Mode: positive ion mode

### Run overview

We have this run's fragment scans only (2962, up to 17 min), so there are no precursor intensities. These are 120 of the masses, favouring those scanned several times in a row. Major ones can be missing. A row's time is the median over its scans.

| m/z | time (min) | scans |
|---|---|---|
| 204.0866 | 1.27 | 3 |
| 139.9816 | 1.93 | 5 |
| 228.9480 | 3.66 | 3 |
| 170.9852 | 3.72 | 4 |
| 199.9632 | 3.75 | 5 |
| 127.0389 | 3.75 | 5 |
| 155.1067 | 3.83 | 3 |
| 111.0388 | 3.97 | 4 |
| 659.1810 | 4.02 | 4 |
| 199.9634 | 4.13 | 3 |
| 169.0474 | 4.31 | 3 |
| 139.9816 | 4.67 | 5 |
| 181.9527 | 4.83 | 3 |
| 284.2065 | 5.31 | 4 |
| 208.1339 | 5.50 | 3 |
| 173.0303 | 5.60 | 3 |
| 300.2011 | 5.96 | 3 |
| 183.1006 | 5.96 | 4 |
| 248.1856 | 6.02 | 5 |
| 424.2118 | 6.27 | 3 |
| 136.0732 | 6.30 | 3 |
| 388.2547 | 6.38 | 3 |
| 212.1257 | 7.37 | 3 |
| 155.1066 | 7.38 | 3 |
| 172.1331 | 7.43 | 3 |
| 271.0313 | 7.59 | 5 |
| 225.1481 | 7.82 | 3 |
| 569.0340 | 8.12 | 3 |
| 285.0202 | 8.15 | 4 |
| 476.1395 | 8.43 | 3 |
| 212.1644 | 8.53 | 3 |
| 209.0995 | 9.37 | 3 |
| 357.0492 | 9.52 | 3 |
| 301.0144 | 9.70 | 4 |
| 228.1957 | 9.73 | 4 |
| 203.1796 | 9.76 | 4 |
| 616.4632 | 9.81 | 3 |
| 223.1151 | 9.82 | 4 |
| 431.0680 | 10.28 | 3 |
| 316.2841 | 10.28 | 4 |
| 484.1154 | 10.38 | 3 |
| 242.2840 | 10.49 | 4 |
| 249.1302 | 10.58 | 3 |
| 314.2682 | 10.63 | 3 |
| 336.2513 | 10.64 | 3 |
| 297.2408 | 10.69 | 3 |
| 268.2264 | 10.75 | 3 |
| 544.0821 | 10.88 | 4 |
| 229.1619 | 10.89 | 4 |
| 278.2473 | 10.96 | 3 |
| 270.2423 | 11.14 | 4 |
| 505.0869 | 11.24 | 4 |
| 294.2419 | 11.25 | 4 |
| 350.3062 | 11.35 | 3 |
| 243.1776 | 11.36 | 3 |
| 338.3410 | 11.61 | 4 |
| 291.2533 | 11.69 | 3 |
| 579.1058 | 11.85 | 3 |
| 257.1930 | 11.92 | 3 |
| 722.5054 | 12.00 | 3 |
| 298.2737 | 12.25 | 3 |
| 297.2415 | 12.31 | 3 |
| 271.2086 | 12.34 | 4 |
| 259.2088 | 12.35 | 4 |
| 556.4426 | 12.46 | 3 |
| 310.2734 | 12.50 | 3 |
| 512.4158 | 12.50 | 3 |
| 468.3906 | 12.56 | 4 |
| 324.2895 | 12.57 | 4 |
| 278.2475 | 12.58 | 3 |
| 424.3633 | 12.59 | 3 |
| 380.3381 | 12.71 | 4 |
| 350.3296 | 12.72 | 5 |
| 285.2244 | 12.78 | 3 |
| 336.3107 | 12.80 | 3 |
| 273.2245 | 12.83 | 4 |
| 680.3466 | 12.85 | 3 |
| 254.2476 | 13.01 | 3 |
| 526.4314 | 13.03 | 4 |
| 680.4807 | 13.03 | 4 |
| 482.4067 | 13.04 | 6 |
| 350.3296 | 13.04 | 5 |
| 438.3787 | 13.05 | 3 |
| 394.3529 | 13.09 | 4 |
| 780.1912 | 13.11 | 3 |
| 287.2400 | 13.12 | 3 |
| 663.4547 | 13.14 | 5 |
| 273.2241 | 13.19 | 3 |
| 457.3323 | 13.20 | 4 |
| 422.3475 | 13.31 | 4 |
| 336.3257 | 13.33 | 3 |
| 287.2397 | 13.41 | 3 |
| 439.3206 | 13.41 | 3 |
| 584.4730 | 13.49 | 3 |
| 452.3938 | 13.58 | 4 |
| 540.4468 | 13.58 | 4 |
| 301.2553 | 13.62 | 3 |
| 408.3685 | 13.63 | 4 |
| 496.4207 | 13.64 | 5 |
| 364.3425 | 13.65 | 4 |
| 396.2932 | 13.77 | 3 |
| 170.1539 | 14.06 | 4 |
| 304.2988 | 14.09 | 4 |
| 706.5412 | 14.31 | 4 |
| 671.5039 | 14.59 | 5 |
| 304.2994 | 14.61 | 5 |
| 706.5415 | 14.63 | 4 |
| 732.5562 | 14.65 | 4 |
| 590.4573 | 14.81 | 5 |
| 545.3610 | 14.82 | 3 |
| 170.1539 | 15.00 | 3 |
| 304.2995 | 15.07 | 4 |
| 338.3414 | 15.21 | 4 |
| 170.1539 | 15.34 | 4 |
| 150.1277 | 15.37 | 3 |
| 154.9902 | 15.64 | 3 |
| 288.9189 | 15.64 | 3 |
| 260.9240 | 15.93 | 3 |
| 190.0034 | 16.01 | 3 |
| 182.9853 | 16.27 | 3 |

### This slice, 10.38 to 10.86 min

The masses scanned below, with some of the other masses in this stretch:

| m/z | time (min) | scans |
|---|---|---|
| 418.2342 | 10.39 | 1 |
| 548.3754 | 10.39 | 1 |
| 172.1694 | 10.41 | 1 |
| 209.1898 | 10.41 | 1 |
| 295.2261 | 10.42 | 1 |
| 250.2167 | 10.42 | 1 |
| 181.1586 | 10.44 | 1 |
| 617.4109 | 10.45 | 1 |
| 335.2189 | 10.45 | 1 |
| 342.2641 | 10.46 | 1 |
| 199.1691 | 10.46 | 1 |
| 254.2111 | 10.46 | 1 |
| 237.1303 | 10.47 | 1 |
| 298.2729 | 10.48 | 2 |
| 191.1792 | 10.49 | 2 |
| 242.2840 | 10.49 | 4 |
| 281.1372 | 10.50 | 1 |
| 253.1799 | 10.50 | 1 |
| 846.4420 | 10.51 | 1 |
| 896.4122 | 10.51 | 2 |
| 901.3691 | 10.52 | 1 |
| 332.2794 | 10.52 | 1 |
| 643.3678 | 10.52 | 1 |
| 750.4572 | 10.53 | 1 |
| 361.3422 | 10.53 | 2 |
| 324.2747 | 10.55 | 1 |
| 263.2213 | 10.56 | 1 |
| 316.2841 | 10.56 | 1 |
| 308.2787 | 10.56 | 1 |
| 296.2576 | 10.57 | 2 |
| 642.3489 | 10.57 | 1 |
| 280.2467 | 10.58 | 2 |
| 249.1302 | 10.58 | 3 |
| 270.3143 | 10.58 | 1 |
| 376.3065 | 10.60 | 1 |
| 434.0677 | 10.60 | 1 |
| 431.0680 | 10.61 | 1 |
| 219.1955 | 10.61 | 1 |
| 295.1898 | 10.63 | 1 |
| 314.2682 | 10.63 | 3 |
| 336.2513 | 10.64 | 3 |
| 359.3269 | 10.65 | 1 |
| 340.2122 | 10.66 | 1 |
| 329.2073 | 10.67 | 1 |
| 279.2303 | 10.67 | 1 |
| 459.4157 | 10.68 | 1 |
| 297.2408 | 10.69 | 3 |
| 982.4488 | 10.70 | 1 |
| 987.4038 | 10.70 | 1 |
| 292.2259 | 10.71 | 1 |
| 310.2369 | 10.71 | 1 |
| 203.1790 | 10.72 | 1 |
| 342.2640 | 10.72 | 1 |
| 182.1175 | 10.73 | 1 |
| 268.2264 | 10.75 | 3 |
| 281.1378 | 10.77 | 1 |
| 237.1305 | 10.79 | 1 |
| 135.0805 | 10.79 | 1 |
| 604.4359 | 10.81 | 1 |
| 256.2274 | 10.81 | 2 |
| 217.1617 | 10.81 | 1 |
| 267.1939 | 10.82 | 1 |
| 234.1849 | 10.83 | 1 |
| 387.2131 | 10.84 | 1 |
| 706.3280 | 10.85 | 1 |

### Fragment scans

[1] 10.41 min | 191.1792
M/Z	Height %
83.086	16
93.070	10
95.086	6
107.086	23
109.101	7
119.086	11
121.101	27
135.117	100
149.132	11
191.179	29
Composition C14H23+; not identified further. Estimated probability 1.00.
Peak formulas, by exact mass: 83.086: C6H11+; 93.070: C7H9+ (loss of C7H14); 95.086: C7H11+ (loss of C7H12); 107.086: C8H11+ (loss of C6H12); 109.101: C8H13+ (loss of C6H10); 119.086: C9H11+ (loss of C5H12); 121.101: C9H13+ (loss of C5H10); 135.117: C10H15+ (loss of C4H8); 149.132: C11H17+ (loss of C3H6); 191.179: C14H23+ precursor

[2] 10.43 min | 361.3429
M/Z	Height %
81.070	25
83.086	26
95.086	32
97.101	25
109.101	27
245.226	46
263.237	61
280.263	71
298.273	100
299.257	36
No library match. Formula candidates: C20H45N2O3+ 0.11. Fragments with one fitting formula: 109.101 C8H13+, 97.101 C7H13+, 95.086 C7H11+, 83.086 C6H11+, 81.070 C6H9+.

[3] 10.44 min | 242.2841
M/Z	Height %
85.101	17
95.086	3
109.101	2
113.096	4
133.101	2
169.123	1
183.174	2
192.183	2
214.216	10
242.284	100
Composition C16H36N+; not identified further.

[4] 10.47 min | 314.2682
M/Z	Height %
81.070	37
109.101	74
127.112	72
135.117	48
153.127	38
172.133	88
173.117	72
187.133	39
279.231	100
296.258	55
Composition C18H36NO3+; not identified further. Estimated probability 1.00.
Peak formulas, by exact mass: 81.070: C6H9+; 109.101: C8H13+; 127.112: C8H15O+; 135.117: C10H15+; 153.127: C10H17O+; 172.133: C9H18NO2+; 173.117: C9H17O3+; 187.133: C10H19O3+; 279.231: C18H31O2+ (loss of H2O + NH3); 296.258: C18H34NO2+ (loss of H2O)

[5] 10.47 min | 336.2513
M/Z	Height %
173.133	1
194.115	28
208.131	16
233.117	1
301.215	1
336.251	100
Composition C18H35NNaO3+; not identified further. Another ion of the same compound would help confirm this. Estimated probability 0.91.
Peak formulas, by exact mass: 173.133: C13H17+; 194.115: C9H17NNaO2+; 208.131: C10H19NNaO2+; 336.251: C18H35NNaO3+ precursor

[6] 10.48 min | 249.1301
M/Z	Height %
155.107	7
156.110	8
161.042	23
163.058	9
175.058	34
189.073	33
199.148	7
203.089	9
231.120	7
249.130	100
Composition C15H21OS+; not identified further. Estimated probability 0.91.
Peak formulas, by exact mass: 161.042: C10H9S+ (loss of C5H12O); 163.058: C10H11S+ (loss of C5H10O); 175.058: C11H11S+ (loss of C4H10O); 189.073: C12H13S+ (loss of C3H8O); 199.148: C15H19+ (loss of H2OS); 203.089: C13H15S+ (loss of C2H6O); 231.120: C15H19S+ (loss of H2O); 249.130: C15H21OS+ precursor

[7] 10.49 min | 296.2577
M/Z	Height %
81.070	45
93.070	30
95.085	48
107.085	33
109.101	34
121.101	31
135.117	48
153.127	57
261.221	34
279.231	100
Composition C18H34NO2+; not identified further. Estimated probability 1.00.
Peak formulas, by exact mass: 81.070: C6H9+; 93.070: C7H9+; 95.085: C7H11+; 107.085: C8H11+; 109.101: C8H13+; 121.101: C9H13+; 135.117: C10H15+; 153.127: C10H17O+; 261.221: C18H29O+ (loss of H2O + NH3); 279.231: C18H31O2+ (loss of NH3)

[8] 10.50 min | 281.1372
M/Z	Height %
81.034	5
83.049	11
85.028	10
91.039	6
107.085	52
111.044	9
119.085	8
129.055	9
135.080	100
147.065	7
Composition C15H21O5+; not identified further. Estimated probability 0.99.
Possible structures for C15H22O6 [M+H-H2O]+ (probability): Cc1ccc(C2OC(CO)C(O)C(C(O)CO)O2)cc1C: 0.09; Cc1ccc(C2OCC(O)C(C(O)C(O)CO)O2)c(C)c1: 0.05; something else: 0.86
Peak formulas, by exact mass: 81.034: C5H5O+; 83.049: C5H7O+; 85.028: C4H5O2+; 91.039: C3H7O3+; 107.085: C8H11+; 111.044: C6H7O2+; 119.085: C9H11+; 129.055: C6H9O3+; 135.080: C9H11O+; 147.065: C6H11O4+

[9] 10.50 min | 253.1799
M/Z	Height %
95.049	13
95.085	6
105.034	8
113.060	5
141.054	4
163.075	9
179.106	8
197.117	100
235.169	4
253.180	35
Likely formula C15H24O3 ([M+H]+, ion C15H25O3+). Estimated probability 0.97.
Peak formulas, by exact mass: 95.049: C6H7O+; 95.085: C7H11+; 105.034: C7H5O+; 113.060: C6H9O2+; 179.106: C11H15O2+ (loss of C4H10O); 197.117: C11H17O3+ (loss of C4H8); 235.169: C15H23O2+ (loss of H2O); 253.180: C15H25O3+ precursor

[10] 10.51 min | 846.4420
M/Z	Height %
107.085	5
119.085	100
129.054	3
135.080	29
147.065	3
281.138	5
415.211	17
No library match. No formula scored well. Fragments with one fitting formula: 119.085 C9H11+, 107.085 C8H11+.

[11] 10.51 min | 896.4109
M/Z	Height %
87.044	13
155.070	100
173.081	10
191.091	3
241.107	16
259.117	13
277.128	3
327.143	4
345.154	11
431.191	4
[M+NH4]+ of C40H62O21, probably CC(O)CC(=O)OC(C)CC(=O)OC(C)CC(=O)OC(C)CC(=O)OC(C)CC(=O)OC(C)CC(=O)OC(C)CC(=O)OC(C)CC(=O)OC(C)CC(=O)OC(C)CC(=O)O. Estimated probability 0.71.
Possible structures for C40H62O21 [M+NH4]+ (probability): CC(O)CC(=O)OC(C)CC(=O)OC(C)CC(=O)OC(C)CC(=O)OC(C)CC(=O)OC(C)CC(=O)OC(C)CC(=O)OC(C)CC(=O)OC(C)CC(=O)OC(C)CC(=O)O: 0.71; something else: 0.29
Peak formulas, by exact mass: 87.044: C4H7O2+; 155.070: C8H11O3+; 173.081: C8H13O4+; 241.107: C12H17O5+; 259.117: C12H19O6+; 345.154: C16H25O8+

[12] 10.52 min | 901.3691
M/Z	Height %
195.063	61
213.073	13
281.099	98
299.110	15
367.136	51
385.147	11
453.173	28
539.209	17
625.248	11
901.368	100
Elutes with scan 11, and together they fit one molecule, C40H62O21, as [M+NH4]+ there and [M+Na]+ here. [M+Na]+ of C40H62O21, probably CC(O)CC(=O)OC(C)CC(=O)OC(C)CC(=O)OC(C)CC(=O)OC(C)CC(=O)OC(C)CC(=O)OC(C)CC(=O)OC(C)CC(=O)OC(C)CC(=O)OC(C)CC(=O)O. Estimated probability 0.77.
Possible structures for C40H62O21 [M+Na]+ (probability): CC(O)CC(=O)OC(C)CC(=O)OC(C)CC(=O)OC(C)CC(=O)OC(C)CC(=O)OC(C)CC(=O)OC(C)CC(=O)OC(C)CC(=O)OC(C)CC(=O)OC(C)CC(=O)O: 0.77; something else: 0.23
Peak formulas, by exact mass: 195.063: C8H12NaO4+; 213.073: C8H14NaO5+; 281.099: C12H18NaO6+; 299.110: C12H20NaO7+; 901.368: C40H62NaO21+ precursor

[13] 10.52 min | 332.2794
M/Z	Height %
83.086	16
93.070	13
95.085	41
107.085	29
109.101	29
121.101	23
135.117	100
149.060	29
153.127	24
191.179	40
Likely formula C18H34O4 ([M+NH4]+, ion C18H38NO4+). Estimated probability 0.89.
Possible structures for C18H34O4 [M+NH4]+ (probability): CC(C)CC(C)(C#CC(C)(CC(C)C)OCCO)OCCO: 0.29; something else: 0.71
Peak formulas, by exact mass: 83.086: C6H11+; 93.070: C7H9+; 95.085: C7H11+; 107.085: C8H11+; 109.101: C8H13+; 121.101: C9H13+; 135.117: C10H15+; 153.127: C10H17O+

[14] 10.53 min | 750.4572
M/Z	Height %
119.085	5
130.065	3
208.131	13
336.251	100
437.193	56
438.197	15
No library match. Formula candidates: C37H69NO12P+ 0.20.

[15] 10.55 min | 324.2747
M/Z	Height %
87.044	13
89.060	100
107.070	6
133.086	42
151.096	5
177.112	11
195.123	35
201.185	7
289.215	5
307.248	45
[M+NH4]+ of C16H34O5; best candidate, uncertain: CCCCCCCCOCCOCCOCCOCCO. Estimated probability 0.70.
Possible structures for C16H34O5 [M+NH4]+ (probability): CCCCCCCCOCCOCCOCCOCCO: 0.70; something else: 0.30
Peak formulas, by exact mass: 87.044: C4H7O2+; 89.060: C4H9O2+; 107.070: C4H11O3+; 133.086: C6H13O3+; 151.096: C6H15O4+; 177.112: C8H17O4+; 195.123: C8H19O5+; 307.248: C16H35O5+ (loss of NH3)

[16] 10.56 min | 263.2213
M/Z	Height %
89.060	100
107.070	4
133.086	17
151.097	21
[M+H]+ of C14H30O4, probably 2-[2-(2-octoxyethoxy)ethoxy]ethanol, CCCCCCCCOCCOCCOCCO. Estimated probability 0.77. Class: Organooxygen compounds.
Possible structures for C14H30O4 [M+H]+ (probability): 2-[2-(2-octoxyethoxy)ethoxy]ethanol, CCCCCCCCOCCOCCOCCO: 0.77; 2-[2-[2-(2-ethylhexoxy)ethoxy]ethoxy]ethanol, CCCCC(CC)COCCOCCOCCO: 0.03; something else: 0.20
Peak formulas, by exact mass: 107.070: C4H11O3+ from *OCCOCCO; 151.097: C6H15O4+ from *OCCOCCOCCO

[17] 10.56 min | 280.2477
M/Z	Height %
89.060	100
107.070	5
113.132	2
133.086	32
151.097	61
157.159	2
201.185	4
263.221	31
Appears at about the same time as scan 16, and the two masses fit one molecule, C14H30O4, as [M+H]+ there and [M+NH4]+ here. That would make the ion C14H34NO4+.
Possible structures for C14H30O4 [M+NH4]+ (probability): 2-[2-(2-octoxyethoxy)ethoxy]ethanol, CCCCCCCCOCCOCCOCCO: 0.43; something else: 0.57
Peak formulas, by exact mass: 107.070: C4H11O3+; 151.097: C6H15O4+; 201.185: C12H25O2+; 263.221: C14H31O4+ (loss of NH3)

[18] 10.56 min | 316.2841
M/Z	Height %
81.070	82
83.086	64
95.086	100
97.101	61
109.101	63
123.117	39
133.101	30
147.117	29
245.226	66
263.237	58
Composition C18H38NO3+; not identified further. Estimated probability 1.00.
Peak formulas, by exact mass: 81.070: C6H9+; 83.086: C6H11+; 95.086: C7H11+; 97.101: C7H13+; 109.101: C8H13+; 123.117: C9H15+; 133.101: C10H13+; 147.117: C11H15+; 245.226: C18H29+; 263.237: C18H31O+ (loss of 2 H2O + NH3)

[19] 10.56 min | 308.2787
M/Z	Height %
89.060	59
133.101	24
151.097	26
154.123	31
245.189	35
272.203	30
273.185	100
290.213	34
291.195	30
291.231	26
Ion formula probably C16H38NO4+. This spectrum alone may not be enough to confirm it. Estimated probability 0.68.
Peak formulas, by exact mass: 133.101: C10H13+; 151.097: C6H15O4+; 154.123: C9H16NO+

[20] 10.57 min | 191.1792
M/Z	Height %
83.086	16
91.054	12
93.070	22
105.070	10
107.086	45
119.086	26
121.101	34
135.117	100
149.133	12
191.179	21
Composition C14H23+; not identified further. May be an in-source fragment. Estimated probability 1.00.
Peak formulas, by exact mass: 83.086: C6H11+; 91.054: C7H7+; 93.070: C7H9+ (loss of C7H14); 105.070: C8H9+ (loss of C6H14); 107.086: C8H11+ (loss of C6H12); 119.086: C9H11+ (loss of C5H12); 121.101: C9H13+ (loss of C5H10); 135.117: C10H15+ (loss of C4H8); 149.133: C11H17+ (loss of C3H6); 191.179: C14H23+ precursor

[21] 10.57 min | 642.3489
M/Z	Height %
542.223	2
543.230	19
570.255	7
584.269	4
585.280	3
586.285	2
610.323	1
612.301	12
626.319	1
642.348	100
Likely formula C45H43N3O ([M+H]+, ion C45H44N3O+). Estimated probability 0.74.
Peak formulas, by exact mass: 542.223: C38H28N3O+; 543.230: C38H29N3O+•; 570.255: C40H32N3O+ (loss of C5H12); 584.269: C41H34N3O+ (loss of C4H10); 585.280: C41H35N3O+•; 586.285: C41H36N3O+ (loss of C4H8); 610.323: C44H40N3+ (loss of CH4O); 612.301: C43H38N3O+ (loss of C2H6); 626.319: C44H40N3O+ (loss of CH4); 642.348: C45H44N3O+ precursor

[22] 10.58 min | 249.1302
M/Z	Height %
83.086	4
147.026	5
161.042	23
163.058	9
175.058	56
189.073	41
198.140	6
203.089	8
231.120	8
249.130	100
Composition C15H21OS+; not identified further. Estimated probability 0.91.
Peak formulas, by exact mass: 83.086: C6H11+; 147.026: C9H7S+; 161.042: C10H9S+ (loss of C5H12O); 163.058: C10H11S+ (loss of C5H10O); 175.058: C11H11S+ (loss of C4H10O); 189.073: C12H13S+ (loss of C3H8O); 203.089: C13H15S+ (loss of C2H6O); 231.120: C15H19S+ (loss of H2O); 249.130: C15H21OS+ precursor

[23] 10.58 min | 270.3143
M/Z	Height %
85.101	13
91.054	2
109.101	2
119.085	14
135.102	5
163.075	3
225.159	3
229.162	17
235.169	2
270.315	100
Ion formula probably C18H40N+. A better scan would help confirm this.

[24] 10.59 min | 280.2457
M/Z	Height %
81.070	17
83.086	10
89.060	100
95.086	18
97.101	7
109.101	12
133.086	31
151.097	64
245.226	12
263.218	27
Appears at about the same time as scan 16, and the two masses fit one molecule, C14H30O4, as [M+H]+ there and [M+NH4]+ here. That would make the ion C14H34NO4+.
Possible structures for C14H30O4 [M+NH4]+ (probability): 2-[2-(2-octoxyethoxy)ethoxy]ethanol, CCCCCCCCOCCOCCOCCO: 0.13; 2-[2-(2-octan-2-yloxyethoxy)ethoxy]ethanol, CCCCCCC(C)OCCOCCOCCO: 0.05; 2-[2-(2-octan-3-yloxyethoxy)ethoxy]ethanol, CCCCCC(CC)OCCOCCOCCO: 0.04; something else: 0.78
Peak formulas, by exact mass: 81.070: C6H9+; 83.086: C6H11+; 95.086: C7H11+; 97.101: C7H13+; 109.101: C8H13+; 151.097: C6H15O4+

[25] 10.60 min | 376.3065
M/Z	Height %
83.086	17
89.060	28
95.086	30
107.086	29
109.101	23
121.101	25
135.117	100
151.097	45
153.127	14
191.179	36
Likely formula C20H38O5 ([M+NH4]+, ion C20H42NO5+). Estimated probability 0.89.
Peak formulas, by exact mass: 83.086: C6H11+; 95.086: C7H11+; 107.086: C8H11+; 109.101: C8H13+; 121.101: C9H13+; 135.117: C10H15+; 151.097: C6H15O4+; 153.127: C10H17O+; 191.179: C14H23+

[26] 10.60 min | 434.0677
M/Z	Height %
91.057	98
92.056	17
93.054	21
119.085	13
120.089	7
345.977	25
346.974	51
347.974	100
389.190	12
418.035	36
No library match. No formula scored well. Fragments with one fitting formula: 119.085 C9H11+, 93.054 C3H9O3+.

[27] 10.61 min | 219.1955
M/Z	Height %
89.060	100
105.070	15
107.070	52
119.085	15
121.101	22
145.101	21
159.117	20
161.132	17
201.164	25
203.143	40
Likely formula C12H26O3 ([M+H]+, ion C12H27O3+). Estimated probability 0.92.
Peak formulas, by exact mass: 107.070: C4H11O3+; 121.101: C9H13+

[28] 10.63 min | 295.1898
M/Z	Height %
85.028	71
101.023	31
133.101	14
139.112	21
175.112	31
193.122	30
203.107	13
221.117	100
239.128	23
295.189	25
Likely formula C17H26O4 ([M+H]+, ion C17H27O4+). Estimated probability 0.85.
Peak formulas, by exact mass: 85.028: C4H5O2+; 101.023: C4H5O3+; 133.101: C10H13+; 139.112: C9H15O+; 175.112: C12H15O+; 193.122: C12H17O2+; 221.117: C13H17O3+ (loss of C4H10O); 239.128: C13H19O4+ (loss of C4H8); 295.189: C17H27O4+ precursor

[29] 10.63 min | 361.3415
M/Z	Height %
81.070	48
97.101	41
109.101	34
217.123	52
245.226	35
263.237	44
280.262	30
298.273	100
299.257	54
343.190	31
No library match. No formula scored well. Fragments with one fitting formula: 109.101 C8H13+, 97.101 C7H13+, 81.070 C6H9+.

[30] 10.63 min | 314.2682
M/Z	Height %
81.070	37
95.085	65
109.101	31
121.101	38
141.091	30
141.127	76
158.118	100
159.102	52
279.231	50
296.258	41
Composition C18H36NO3+; not identified further. Estimated probability 1.00.
Peak formulas, by exact mass: 81.070: C6H9+; 95.085: C7H11+; 109.101: C8H13+; 121.101: C9H13+; 141.091: C8H13O2+; 141.127: C9H17O+; 158.118: C8H16NO2+; 159.102: C8H15O3+; 279.231: C18H31O2+ (loss of H2O + NH3); 296.258: C18H34NO2+ (loss of H2O)

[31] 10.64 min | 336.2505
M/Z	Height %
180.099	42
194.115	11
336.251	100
Ion formula probably C18H35NNaO3+. Estimated probability 0.58.
Peak formulas, by exact mass: 180.099: C8H15NNaO2+; 194.115: C9H17NNaO2+; 336.251: C18H35NNaO3+ precursor

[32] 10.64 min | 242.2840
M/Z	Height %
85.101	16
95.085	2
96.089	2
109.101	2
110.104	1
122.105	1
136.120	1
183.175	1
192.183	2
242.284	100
Composition C16H36N+; not identified further. Estimated probability 1.00. Class: Organonitrogen compounds.
Peak formulas, by exact mass: 85.101: C6H13+; 242.284: C16H36N+ precursor

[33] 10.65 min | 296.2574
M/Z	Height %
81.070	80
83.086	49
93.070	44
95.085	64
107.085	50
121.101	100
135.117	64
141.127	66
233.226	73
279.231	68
Composition C18H34NO2+; not identified further. Estimated probability 0.98.
Peak formulas, by exact mass: 81.070: C6H9+; 83.086: C6H11+; 93.070: C7H9+; 95.085: C7H11+; 107.085: C8H11+; 121.101: C9H13+; 135.117: C10H15+; 141.127: C9H17O+; 233.226: C17H29+ (loss of CH5NO2); 279.231: C18H31O2+ (loss of NH3)

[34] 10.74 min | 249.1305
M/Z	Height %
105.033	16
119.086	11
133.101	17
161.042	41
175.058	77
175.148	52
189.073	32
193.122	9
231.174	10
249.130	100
Composition C15H21OS+; not identified further. Estimated probability 0.91.
Peak formulas, by exact mass: 105.033: C7H5O+; 119.086: C9H11+; 133.101: C10H13+; 161.042: C10H9S+ (loss of C5H12O); 175.058: C11H11S+ (loss of C4H10O); 175.148: C13H19+ (loss of C2H2OS); 189.073: C12H13S+ (loss of C3H8O); 249.130: C15H21OS+ precursor

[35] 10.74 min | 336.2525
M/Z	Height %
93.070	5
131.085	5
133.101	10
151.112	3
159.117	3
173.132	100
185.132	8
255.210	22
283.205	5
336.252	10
Ion formula probably C18H35NNaO3+. Another ion of the same compound would help confirm this. Estimated probability 0.54.
Peak formulas, by exact mass: 93.070: C7H9+; 131.085: C10H11+; 133.101: C10H13+; 173.132: C13H17+; 336.252: C18H35NNaO3+ precursor

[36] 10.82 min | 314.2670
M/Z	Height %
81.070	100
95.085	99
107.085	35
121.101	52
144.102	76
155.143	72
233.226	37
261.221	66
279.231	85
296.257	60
Composition C18H36NO3+; not identified further. Estimated probability 1.00.
Peak formulas, by exact mass: 81.070: C6H9+; 95.085: C7H11+; 107.085: C8H11+; 121.101: C9H13+; 155.143: C10H19O+; 233.226: C17H29+; 261.221: C18H29O+ (loss of 2 H2O + NH3); 279.231: C18H31O2+ (loss of H2O + NH3); 296.257: C18H34NO2+ (loss of H2O)

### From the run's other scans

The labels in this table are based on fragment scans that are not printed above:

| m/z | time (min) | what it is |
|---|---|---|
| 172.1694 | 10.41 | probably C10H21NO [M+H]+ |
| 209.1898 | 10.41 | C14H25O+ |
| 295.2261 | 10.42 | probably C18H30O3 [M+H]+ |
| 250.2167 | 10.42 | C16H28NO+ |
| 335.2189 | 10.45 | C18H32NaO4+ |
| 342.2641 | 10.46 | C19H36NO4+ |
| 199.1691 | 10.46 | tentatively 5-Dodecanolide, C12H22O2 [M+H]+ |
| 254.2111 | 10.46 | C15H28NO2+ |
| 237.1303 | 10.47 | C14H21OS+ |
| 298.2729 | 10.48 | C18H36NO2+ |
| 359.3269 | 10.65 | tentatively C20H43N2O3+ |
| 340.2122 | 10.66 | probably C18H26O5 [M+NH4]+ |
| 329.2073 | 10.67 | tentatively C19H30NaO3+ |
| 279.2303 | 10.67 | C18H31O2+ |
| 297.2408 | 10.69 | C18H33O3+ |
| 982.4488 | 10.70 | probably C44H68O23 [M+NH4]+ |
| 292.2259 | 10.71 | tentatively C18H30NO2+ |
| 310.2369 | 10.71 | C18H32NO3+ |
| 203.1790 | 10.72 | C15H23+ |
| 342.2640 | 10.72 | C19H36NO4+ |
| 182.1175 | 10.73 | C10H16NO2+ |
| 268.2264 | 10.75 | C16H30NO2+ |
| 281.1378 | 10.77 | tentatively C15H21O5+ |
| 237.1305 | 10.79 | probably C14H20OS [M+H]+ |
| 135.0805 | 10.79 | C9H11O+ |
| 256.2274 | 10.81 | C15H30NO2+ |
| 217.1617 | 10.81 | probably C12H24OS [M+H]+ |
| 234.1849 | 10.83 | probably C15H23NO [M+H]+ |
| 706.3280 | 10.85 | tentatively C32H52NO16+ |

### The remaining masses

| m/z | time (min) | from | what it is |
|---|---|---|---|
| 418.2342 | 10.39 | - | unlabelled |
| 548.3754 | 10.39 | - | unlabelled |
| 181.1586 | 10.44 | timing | probably [M+H-H2O]+ of the molecule that gives 199.1691 (tentatively 5-Dodecanolide) |
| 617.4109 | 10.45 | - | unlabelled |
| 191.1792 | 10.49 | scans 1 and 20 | C14H23+ |
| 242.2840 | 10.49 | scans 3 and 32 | probably C16H36N+ |
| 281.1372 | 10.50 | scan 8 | C15H21O5+ |
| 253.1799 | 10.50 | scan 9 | probably C15H24O3 [M+H]+ |
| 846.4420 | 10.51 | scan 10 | unlabelled |
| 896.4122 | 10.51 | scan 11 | likely CC(O)CC(=O)OC(C)CC(=O)OC(C)CC(=O)OC(C)CC(=O)OC(C)CC(=O)OC(C)CC(=O)OC(C)CC(=O)OC(C)CC(=O)OC(C)CC(=O)OC(C)CC(=O)O, C40H62O21 [M+NH4]+ |
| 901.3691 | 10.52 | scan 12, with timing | probably [M+Na]+ of the molecule that gives 896.4122 (C40H62O21) |
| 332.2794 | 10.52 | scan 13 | probably C18H34O4 [M+NH4]+ |
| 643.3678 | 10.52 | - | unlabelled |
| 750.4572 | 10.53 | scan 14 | unlabelled |
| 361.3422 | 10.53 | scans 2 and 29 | unlabelled |
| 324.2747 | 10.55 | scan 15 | tentatively CCCCCCCCOCCOCCOCCOCCO, C16H34O5 [M+NH4]+, usually a lab contaminant |
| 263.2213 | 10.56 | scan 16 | likely 2-[2-(2-octoxyethoxy)ethoxy]ethanol, C14H30O4 [M+H]+, usually a lab contaminant |
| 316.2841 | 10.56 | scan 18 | C18H38NO3+ |
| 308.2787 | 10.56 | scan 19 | tentatively C16H38NO4+ |
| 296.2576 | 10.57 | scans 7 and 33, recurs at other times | C18H34NO2+ (perhaps background, or a peak's tail) |
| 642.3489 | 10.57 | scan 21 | probably C45H43N3O [M+H]+ |
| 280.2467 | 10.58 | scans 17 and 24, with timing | probably [M+NH4]+ of the molecule that gives 263.2213 (likely 2-[2-(2-octoxyethoxy)ethoxy]ethanol), usually a lab contaminant |
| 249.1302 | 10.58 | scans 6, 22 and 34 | C15H21OS+ |
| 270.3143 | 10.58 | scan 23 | tentatively C18H40N+ |
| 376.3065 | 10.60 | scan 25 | probably C20H38O5 [M+NH4]+ |
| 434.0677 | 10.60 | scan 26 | unlabelled |
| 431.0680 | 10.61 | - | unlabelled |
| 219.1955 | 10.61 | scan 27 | probably C12H26O3 [M+H]+ |
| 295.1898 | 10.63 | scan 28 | probably C17H26O4 [M+H]+ |
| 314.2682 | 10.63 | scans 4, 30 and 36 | C18H36NO3+ |
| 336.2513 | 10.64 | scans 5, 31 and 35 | probably C18H35NNaO3+ |
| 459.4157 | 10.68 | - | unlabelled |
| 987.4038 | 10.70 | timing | probably [M+Na]+ of the molecule that gives 982.4488 (C44H68O23) |
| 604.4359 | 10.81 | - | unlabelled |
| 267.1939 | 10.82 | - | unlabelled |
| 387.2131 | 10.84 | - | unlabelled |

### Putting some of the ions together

- At 10.46 min, 2 masses probably come from one molecule, tentatively 5-Dodecanolide (C12H22O2): 199.1691 [M+H]+ and 181.1586 [M+H-H2O]+.
- At 10.51 min, 2 masses probably come from one molecule, likely CC(O)CC(=O)OC(C)CC(=O)OC(C)CC(=O)OC(C)CC(=O)OC(C)CC(=O)OC(C)CC(=O)OC(C)CC(=O)OC(C)CC(=O)OC(C)CC(=O)OC(C)CC(=O)O (C40H62O21): 896.4122 [M+NH4]+ and 901.3691 [M+Na]+.
- At 10.56 min, 2 masses probably come from one molecule, likely 2-[2-(2-octoxyethoxy)ethoxy]ethanol (C14H30O4), usually a lab contaminant: 263.2213 [M+H]+ and 280.2467 [M+NH4]+.
- At 10.70 min, 2 masses probably come from one molecule, C44H68O23: 982.4488 [M+NH4]+ and 987.4038 [M+Na]+.